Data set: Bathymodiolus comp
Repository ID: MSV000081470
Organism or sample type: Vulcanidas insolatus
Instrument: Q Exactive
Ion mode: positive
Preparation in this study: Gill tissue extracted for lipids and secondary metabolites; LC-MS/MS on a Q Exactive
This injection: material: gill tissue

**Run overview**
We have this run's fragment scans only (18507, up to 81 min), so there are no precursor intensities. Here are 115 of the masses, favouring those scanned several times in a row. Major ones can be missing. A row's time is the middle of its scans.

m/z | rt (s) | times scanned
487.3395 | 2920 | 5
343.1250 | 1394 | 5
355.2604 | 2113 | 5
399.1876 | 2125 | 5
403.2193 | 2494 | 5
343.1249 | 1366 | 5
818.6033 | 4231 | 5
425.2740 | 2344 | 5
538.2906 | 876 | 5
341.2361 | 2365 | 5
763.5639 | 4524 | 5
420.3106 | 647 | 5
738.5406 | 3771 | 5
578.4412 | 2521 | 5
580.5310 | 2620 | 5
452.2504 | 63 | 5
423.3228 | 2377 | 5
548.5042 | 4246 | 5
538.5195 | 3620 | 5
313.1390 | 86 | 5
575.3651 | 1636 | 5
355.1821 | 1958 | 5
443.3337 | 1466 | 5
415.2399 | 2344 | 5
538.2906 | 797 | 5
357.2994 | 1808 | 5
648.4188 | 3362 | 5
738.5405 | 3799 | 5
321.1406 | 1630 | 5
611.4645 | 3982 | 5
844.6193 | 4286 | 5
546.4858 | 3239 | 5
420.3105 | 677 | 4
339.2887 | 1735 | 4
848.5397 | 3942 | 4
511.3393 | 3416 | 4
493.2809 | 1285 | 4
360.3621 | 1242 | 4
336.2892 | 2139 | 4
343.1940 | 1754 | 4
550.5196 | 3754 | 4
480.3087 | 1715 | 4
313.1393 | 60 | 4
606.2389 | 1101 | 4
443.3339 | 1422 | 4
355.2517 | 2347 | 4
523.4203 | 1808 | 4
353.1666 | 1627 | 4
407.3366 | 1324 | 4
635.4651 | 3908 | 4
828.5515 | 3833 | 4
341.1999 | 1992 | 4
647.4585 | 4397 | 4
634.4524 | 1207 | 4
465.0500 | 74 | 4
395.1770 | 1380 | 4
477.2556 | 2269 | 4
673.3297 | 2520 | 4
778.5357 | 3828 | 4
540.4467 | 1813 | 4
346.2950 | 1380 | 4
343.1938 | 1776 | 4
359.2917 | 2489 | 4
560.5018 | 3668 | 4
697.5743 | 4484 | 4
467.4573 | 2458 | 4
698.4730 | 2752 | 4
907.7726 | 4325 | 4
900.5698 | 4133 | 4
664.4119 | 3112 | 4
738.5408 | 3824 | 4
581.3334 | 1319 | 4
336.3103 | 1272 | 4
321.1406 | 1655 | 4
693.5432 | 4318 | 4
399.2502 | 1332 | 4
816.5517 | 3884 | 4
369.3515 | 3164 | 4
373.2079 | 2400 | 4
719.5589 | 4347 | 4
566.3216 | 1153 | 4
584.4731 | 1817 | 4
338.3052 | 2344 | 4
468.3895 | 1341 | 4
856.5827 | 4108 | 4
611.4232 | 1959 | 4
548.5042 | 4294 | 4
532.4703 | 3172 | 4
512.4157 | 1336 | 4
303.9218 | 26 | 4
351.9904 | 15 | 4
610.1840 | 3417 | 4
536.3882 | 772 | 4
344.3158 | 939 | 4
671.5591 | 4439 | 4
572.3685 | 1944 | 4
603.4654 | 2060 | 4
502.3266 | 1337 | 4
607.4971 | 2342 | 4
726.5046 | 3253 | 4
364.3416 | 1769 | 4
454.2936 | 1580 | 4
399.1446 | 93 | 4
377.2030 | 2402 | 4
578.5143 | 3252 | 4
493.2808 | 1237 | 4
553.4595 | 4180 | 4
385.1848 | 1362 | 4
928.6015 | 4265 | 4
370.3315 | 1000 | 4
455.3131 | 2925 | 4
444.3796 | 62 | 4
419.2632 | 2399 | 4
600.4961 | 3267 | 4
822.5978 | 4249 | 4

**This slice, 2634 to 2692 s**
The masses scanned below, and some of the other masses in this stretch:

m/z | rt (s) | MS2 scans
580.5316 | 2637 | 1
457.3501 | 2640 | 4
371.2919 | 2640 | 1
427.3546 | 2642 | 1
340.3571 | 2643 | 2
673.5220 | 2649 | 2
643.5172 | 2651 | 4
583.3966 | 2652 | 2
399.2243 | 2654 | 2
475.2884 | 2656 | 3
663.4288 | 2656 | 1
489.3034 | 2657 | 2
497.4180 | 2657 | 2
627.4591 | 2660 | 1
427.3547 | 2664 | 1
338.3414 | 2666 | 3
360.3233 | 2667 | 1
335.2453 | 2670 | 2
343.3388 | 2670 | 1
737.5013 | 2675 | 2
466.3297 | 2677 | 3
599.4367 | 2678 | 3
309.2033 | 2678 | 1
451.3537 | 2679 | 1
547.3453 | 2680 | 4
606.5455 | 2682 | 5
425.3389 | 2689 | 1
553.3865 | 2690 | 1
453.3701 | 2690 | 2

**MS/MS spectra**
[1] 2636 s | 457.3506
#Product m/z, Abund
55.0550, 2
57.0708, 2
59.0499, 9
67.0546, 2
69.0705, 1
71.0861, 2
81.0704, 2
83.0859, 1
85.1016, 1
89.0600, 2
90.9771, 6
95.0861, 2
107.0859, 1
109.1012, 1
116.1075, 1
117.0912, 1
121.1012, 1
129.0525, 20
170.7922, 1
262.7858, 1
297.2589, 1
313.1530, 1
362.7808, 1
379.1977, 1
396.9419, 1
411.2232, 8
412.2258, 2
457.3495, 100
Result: By mass alone: 121.1012 C9H13+, 107.0859 C8H11+, 95.0861 C7H11+, 89.0600 C4H9O2+, 83.0859 C6H11+, 81.0704 C6H9+, 71.0861 C5H11+, 67.0546 C5H7+, 59.0499 C3H7O+.

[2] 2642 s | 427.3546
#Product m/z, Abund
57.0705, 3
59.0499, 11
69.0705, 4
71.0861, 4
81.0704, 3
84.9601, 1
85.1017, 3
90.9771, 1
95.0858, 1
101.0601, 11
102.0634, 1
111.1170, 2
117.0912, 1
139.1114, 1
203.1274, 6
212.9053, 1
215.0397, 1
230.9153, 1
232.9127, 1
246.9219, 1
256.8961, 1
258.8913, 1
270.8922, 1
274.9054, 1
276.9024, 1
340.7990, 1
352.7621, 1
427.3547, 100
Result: By mass alone: 117.0912 C6H13O2+, 111.1170 C8H15+, 101.0601 C5H9O2+, 95.0858 C7H11+, 85.1017 C6H13+, 81.0704 C6H9+, 71.0861 C5H11+, 69.0705 C5H9+, 57.0705 C4H9+.

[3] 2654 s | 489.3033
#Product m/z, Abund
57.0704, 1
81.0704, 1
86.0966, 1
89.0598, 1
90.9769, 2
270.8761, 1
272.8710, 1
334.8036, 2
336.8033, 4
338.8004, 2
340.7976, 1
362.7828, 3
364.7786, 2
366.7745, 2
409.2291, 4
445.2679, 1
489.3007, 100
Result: By mass alone: 89.0598 C4H9O2+, 86.0966 C5H12N+, 81.0704 C6H9+, 57.0704 C4H9+.

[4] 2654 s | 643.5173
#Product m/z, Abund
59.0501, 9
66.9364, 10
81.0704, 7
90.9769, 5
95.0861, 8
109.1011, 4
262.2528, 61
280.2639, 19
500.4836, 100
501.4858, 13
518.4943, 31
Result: [M+H]+ of C36H71N2O5P; a weak lead is CCCCCCCCCC=CCCC=CC(O)C(COP(=O)(O)CCN)NC(=O)CCCCCCCCCCCCCCC or something close to it. Estimated probability 0.52. Class: Sphingolipids.
Fragment ions:
518.4943 = C34H64NO2+
500.4836 = C34H62NO+
280.2639 = C18H34NO+
262.2528 = C18H32N+
109.1011 = C8H13+
95.0861 = C7H11+
81.0704 = C6H9+
59.0501 = C3H7O+
Candidates for C36H71N2O5P [M+H]+, with the chance of each:
CCCCCCCCCC=CCCC=CC(O)C(COP(=O)(O)CCN)NC(=O)CCCCCCCCCCCCCCC 0.38
none of these 0.62

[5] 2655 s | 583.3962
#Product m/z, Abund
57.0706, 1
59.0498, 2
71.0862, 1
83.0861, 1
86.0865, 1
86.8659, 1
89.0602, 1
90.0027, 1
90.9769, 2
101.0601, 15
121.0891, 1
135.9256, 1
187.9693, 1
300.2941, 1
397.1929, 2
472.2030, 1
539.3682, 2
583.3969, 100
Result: By mass alone: 101.0601 C5H9O2+, 89.0602 C4H9O2+, 83.0861 C6H11+, 71.0862 C5H11+, 59.0498 C3H7O+, 57.0706 C4H9+.

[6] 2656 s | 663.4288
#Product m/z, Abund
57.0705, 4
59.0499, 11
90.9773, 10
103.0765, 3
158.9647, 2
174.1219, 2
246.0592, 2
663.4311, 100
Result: By mass alone: 59.0499 C3H7O+, 57.0705 C4H9+.

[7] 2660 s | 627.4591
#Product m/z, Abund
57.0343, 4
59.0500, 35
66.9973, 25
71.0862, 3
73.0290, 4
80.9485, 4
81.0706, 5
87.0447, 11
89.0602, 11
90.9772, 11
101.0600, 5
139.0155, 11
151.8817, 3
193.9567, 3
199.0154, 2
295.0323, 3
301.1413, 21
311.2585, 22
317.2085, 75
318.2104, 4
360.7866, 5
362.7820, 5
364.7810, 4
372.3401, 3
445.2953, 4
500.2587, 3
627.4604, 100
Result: Tentative composition C37H64NaO6+. Estimated probability 0.83.
Fragment ions:
627.4604 = C37H64NaO6+ precursor
311.2585 = C19H35O3+
301.1413 = C16H22NaO4+
101.0600 = C5H9O2+
87.0447 = C4H7O2+
81.0706 = C6H9+
73.0290 = C3H5O2+
59.0500 = C3H7O+
57.0343 = C3H5O+

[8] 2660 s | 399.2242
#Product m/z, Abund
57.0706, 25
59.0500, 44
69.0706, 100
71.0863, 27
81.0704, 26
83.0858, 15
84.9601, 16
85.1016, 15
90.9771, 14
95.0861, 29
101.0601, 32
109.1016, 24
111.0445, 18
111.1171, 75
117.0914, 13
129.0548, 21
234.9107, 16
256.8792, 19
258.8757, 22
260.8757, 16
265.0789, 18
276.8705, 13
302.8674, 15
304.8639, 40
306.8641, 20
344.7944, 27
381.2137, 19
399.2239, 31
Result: By mass alone: 129.0548 C6H9O3+, 117.0914 C6H13O2+, 111.1171 C8H15+, 111.0445 C6H7O2+, 109.1016 C8H13+, 101.0601 C5H9O2+, 95.0861 C7H11+, 85.1016 C6H13+, 83.0858 C6H11+, 81.0704 C6H9+, 71.0863 C5H11+, 69.0706 C5H9+, 57.0706 C4H9+.

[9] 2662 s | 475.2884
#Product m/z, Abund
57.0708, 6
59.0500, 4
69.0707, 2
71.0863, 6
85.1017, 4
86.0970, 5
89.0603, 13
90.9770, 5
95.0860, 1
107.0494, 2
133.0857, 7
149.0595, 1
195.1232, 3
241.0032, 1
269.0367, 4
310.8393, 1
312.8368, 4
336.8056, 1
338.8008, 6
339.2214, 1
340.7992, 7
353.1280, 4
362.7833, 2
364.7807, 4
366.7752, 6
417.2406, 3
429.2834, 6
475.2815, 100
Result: Mass differences fit CH2O2 to 429.2834. By mass alone: 107.0494 C7H7O+, 95.0860 C7H11+, 89.0603 C4H9O2+, 86.0970 C5H12N+, 85.1017 C6H13+, 71.0863 C5H11+, 69.0707 C5H9+.

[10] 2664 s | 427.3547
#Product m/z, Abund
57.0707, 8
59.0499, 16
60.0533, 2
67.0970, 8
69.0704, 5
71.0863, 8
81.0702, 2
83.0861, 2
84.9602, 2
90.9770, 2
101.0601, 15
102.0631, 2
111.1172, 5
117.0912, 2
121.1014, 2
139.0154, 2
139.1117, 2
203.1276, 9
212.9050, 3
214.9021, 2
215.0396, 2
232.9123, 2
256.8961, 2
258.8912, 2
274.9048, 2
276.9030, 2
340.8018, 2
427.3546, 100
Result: By mass alone: 139.1117 C9H15O+, 121.1014 C9H13+, 117.0912 C6H13O2+, 111.1172 C8H15+, 101.0601 C5H9O2+, 83.0861 C6H11+, 81.0702 C6H9+, 71.0863 C5H11+, 69.0704 C5H9+.

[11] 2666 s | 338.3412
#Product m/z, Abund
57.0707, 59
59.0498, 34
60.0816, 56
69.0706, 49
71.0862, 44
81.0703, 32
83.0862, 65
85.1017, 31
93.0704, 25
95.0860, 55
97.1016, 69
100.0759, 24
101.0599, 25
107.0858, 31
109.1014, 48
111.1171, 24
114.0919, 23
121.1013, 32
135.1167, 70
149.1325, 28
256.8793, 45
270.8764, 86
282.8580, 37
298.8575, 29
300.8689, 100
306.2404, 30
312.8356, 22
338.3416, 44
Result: Ion formula C22H44NO+; adduct and structure open. May be an in-source fragment. Estimated probability 0.99.
Fragment ions:
338.3416 = C22H44NO+ precursor
149.1325 = C11H17+
135.1167 = C10H15+
121.1013 = C9H13+
114.0919 = C6H12NO+
111.1171 = C8H15+
109.1014 = C8H13+
107.0858 = C8H11+
100.0759 = C5H10NO+
97.1016 = C7H13+
95.0860 = C7H11+
93.0704 = C7H9+
85.1017 = C6H13+
83.0862 = C6H11+
81.0703 = C6H9+
71.0862 = C5H11+
69.0706 = C5H9+
60.0816 = C3H10N+
59.0498 = C3H7O+
57.0707 = C4H9+

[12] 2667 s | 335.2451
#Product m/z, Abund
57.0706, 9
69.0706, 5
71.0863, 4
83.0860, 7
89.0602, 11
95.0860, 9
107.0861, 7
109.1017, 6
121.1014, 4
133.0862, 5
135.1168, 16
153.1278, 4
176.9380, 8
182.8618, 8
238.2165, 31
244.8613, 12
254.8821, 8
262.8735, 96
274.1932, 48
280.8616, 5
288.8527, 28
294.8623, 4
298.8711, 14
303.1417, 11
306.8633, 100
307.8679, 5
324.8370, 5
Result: By mass alone: 135.1168 C10H15+, 109.1017 C8H13+, 107.0861 C8H11+, 95.0860 C7H11+, 89.0602 C4H9O2+, 83.0860 C6H11+, 69.0706 C5H9+.

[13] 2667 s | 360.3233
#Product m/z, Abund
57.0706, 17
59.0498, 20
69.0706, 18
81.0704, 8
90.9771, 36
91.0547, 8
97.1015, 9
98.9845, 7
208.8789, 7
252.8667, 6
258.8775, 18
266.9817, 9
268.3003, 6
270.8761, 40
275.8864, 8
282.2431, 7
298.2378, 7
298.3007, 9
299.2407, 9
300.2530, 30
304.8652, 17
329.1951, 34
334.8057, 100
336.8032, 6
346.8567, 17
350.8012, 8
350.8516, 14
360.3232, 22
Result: Ion formula C22H43NNaO+; adduct and structure open. This ion alone may not settle the call.

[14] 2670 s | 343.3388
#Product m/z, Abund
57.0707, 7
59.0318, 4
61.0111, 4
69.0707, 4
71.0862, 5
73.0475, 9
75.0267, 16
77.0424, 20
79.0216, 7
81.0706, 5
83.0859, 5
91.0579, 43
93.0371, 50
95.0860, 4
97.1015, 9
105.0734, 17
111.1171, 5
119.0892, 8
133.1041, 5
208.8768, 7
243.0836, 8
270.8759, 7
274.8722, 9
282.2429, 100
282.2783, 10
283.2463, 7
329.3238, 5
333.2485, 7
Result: By mass alone: 111.1171 C8H15+, 97.1015 C7H13+, 81.0706 C6H9+, 71.0862 C5H11+.

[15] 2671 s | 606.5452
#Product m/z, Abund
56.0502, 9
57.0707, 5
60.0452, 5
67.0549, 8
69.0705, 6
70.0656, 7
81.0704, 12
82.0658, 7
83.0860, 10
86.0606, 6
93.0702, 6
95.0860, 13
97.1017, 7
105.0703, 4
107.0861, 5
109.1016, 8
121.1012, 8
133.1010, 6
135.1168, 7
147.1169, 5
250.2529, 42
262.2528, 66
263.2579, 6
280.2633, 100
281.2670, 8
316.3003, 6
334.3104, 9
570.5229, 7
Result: Ion formula C38H72NO4+; adduct and structure open. Estimated probability 1.00.
Fragment ions:
334.3104 = C22H40NO+
316.3003 = C22H38N+
262.2528 = C18H32N+
250.2529 = C17H32N+
147.1169 = C11H15+
135.1168 = C10H15+
133.1010 = C10H13+
121.1012 = C9H13+
109.1016 = C8H13+
107.0861 = C8H11+
105.0703 = C8H9+
97.1017 = C7H13+
95.0860 = C7H11+
93.0702 = C7H9+
86.0606 = C4H8NO+
83.0860 = C6H11+
82.0658 = C5H8N+
81.0704 = C6H9+
70.0656 = C4H8N+
69.0705 = C5H9+
67.0549 = C5H7+
60.0452 = C2H6NO+
57.0707 = C4H9+
56.0502 = C3H6N+

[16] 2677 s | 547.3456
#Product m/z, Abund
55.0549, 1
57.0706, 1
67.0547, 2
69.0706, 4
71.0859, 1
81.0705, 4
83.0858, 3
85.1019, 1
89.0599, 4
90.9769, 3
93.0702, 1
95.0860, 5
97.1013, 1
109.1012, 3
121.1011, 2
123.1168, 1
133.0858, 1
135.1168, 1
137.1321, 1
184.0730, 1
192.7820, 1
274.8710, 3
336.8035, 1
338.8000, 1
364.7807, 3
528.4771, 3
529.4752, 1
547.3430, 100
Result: By mass alone: 135.1168 C10H15+, 123.1168 C9H15+, 121.1011 C9H13+, 109.1012 C8H13+, 97.1013 C7H13+, 95.0860 C7H11+, 93.0702 C7H9+, 89.0599 C4H9O2+, 85.1019 C6H13+, 83.0858 C6H11+, 81.0705 C6H9+, 71.0859 C5H11+, 69.0706 C5H9+, 67.0547 C5H7+, 57.0706 C4H9+, 55.0549 C4H7+. Ranked ion formulas (unconfirmed): C26H52NaO10+ 0.14.

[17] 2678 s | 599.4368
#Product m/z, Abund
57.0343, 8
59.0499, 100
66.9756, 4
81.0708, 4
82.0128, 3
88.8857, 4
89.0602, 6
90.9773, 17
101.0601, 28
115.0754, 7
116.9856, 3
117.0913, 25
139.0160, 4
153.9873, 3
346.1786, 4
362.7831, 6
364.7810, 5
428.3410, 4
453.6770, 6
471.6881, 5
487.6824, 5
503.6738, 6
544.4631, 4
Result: [M+H]+ of C30H62O11; a weak lead is CC(O)COC(C)COC(C)COC(C)COC(C)COCC(C)OCC(C)OCC(C)OCC(C)OCC(C)O or something close to it. Estimated probability 0.52. Class: Organooxygen compounds.
Fragment ions:
117.0913 = C6H13O2+
115.0754 = C6H11O2+
101.0601 = C5H9O2+
89.0602 = C4H9O2+
81.0708 = C6H9+
59.0499 = C3H7O+
57.0343 = C3H5O+

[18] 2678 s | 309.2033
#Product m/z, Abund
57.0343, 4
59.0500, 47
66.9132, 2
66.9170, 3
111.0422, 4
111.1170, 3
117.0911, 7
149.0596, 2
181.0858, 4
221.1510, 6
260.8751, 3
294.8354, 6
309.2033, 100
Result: [M+Na]+ of C16H30O4; a weak lead is 2,2,4-Trimethyl-1,3-pentadienol diisobutyrate, CC(C)C(=O)OCC(C)(C)C(OC(=O)C(C)C)C(C)C or something close to it. Estimated probability 0.60.
Fragment ions:
309.2033 = C16H30NaO4+ precursor
221.1510 = C12H22NaO2+ (loss of C4H8O2)
117.0911 = C6H13O2+
111.1170 = C8H15+
111.0422 = C4H8NaO2+
59.0500 = C3H7O+
57.0343 = C3H5O+
Candidates for C16H30O4 [M+Na]+, with the chance of each:
2,2,4-Trimethyl-1,3-pentadienol diisobutyrate, CC(C)C(=O)OCC(C)(C)C(OC(=O)C(C)C)C(C)C 0.30
none of these 0.70

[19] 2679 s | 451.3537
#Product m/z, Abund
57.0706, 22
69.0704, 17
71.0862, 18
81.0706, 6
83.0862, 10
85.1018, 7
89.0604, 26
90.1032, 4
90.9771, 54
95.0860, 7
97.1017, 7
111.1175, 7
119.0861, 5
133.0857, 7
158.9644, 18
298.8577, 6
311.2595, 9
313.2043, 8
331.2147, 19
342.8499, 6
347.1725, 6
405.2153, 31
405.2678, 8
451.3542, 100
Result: By mass alone: 119.0861 C9H11+, 111.1175 C8H15+, 97.1017 C7H13+, 95.0860 C7H11+, 90.1032 C3H12N3+, 89.0604 C4H9O2+, 85.1018 C6H13+, 83.0862 C6H11+, 81.0706 C6H9+, 71.0862 C5H11+, 69.0704 C5H9+, 57.0706 C4H9+.

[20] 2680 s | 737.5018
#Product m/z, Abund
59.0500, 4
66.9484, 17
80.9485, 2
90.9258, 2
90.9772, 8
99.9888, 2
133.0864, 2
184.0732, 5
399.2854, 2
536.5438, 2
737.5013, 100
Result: Tentative composition C36H74NaO13+. This ion alone may not settle the call.

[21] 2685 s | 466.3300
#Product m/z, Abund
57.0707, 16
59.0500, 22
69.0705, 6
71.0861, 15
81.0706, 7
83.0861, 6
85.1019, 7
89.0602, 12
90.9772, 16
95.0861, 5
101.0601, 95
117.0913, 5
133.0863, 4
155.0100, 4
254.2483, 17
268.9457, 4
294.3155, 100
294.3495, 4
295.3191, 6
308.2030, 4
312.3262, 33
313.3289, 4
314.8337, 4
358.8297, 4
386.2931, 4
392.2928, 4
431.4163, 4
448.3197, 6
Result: C23H49NO6P+; most likely C23H48NO6P as [M+H]+. No structure assigned. Estimated probability 0.92. Class: Glycerophospholipids.
Fragment ions:
448.3197 = C23H47NO5P+ (loss of H2O)
392.2928 = C20H43NO4P+ (loss of C3H6O2)
312.3262 = C20H42NO+
294.3155 = C20H40N+
254.2483 = C16H32NO+
155.0100 = C3H8O5P+
117.0913 = C6H13O2+
101.0601 = C5H9O2+
95.0861 = C7H11+
85.1019 = C6H13+
83.0861 = C6H11+
81.0706 = C6H9+
71.0861 = C5H11+
69.0705 = C5H9+
59.0500 = C3H7O+
57.0707 = C4H9+

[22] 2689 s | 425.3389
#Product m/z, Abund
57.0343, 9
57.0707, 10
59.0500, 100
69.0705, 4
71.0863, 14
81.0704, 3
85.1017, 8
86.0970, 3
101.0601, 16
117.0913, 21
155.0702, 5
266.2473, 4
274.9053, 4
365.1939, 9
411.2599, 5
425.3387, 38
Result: By mass alone: 117.0913 C6H13O2+, 101.0601 C5H9O2+, 85.1017 C6H13+, 71.0863 C5H11+.

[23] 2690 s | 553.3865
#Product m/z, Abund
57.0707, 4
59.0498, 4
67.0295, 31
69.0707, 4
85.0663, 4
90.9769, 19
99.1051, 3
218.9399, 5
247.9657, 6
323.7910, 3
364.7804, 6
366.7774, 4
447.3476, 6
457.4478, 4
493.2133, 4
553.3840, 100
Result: By mass alone: 67.0295 C3H3N2+, 59.0498 C3H7O+.

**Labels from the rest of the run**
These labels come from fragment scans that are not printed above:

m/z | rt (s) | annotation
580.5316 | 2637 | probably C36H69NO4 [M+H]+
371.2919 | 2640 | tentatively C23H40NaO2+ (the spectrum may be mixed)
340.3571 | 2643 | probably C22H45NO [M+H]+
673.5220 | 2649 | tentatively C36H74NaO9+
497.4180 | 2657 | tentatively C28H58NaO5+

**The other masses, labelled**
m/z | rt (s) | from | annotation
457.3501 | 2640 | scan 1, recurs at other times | unlabelled (perhaps background, or a peak's tail)
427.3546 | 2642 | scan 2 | unlabelled
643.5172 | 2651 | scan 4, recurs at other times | tentatively CCCCCCCCCC=CCCC=CC(O)C(COP(=O)(O)CCN)NC(=O)CCCCCCCCCCCCCCC or an isomer, C36H71N2O5P [M+H]+ (perhaps background, or a peak's tail)
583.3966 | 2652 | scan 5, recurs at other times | unlabelled (perhaps background, or a peak's tail)
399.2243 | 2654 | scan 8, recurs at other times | unlabelled (perhaps background, or a peak's tail)
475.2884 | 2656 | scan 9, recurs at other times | unlabelled (perhaps background, or a peak's tail)
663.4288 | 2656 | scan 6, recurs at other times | unlabelled (perhaps background, or a peak's tail)
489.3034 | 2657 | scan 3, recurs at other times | unlabelled (perhaps background, or a peak's tail)
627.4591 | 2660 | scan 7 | tentatively C37H64NaO6+
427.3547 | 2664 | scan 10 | unlabelled
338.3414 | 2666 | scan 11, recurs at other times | C22H44NO+ (perhaps background, or a peak's tail)
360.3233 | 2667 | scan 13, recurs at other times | probably C22H43NNaO+ (perhaps background, or a peak's tail)
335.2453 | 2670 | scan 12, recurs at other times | unlabelled (perhaps background, or a peak's tail)
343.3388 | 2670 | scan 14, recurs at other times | unlabelled (perhaps background, or a peak's tail)
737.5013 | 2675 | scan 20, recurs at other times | tentatively C36H74NaO13+ (perhaps background, or a peak's tail)
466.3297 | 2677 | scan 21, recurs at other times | probably C23H48NO6P [M+H]+ (perhaps background, or a peak's tail)
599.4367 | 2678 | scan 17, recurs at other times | tentatively CC(O)COC(C)COC(C)COC(C)COC(C)COCC(C)OCC(C)OCC(C)OCC(C)OCC(C)O or an isomer, C30H62O11 [M+H]+, usually a lab contaminant (perhaps background, or a peak's tail)
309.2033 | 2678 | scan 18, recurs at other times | tentatively 2,2,4-Trimethyl-1,3-pentadienol diisobutyrate or an isomer, C16H30O4 [M+Na]+, usually a lab contaminant (perhaps background, or a peak's tail)
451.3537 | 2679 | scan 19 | unlabelled
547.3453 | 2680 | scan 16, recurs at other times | unlabelled (perhaps background, or a peak's tail)
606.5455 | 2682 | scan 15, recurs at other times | C38H72NO4+ (perhaps background, or a peak's tail)
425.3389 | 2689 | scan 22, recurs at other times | unlabelled (perhaps background, or a peak's tail)
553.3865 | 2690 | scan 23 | unlabelled
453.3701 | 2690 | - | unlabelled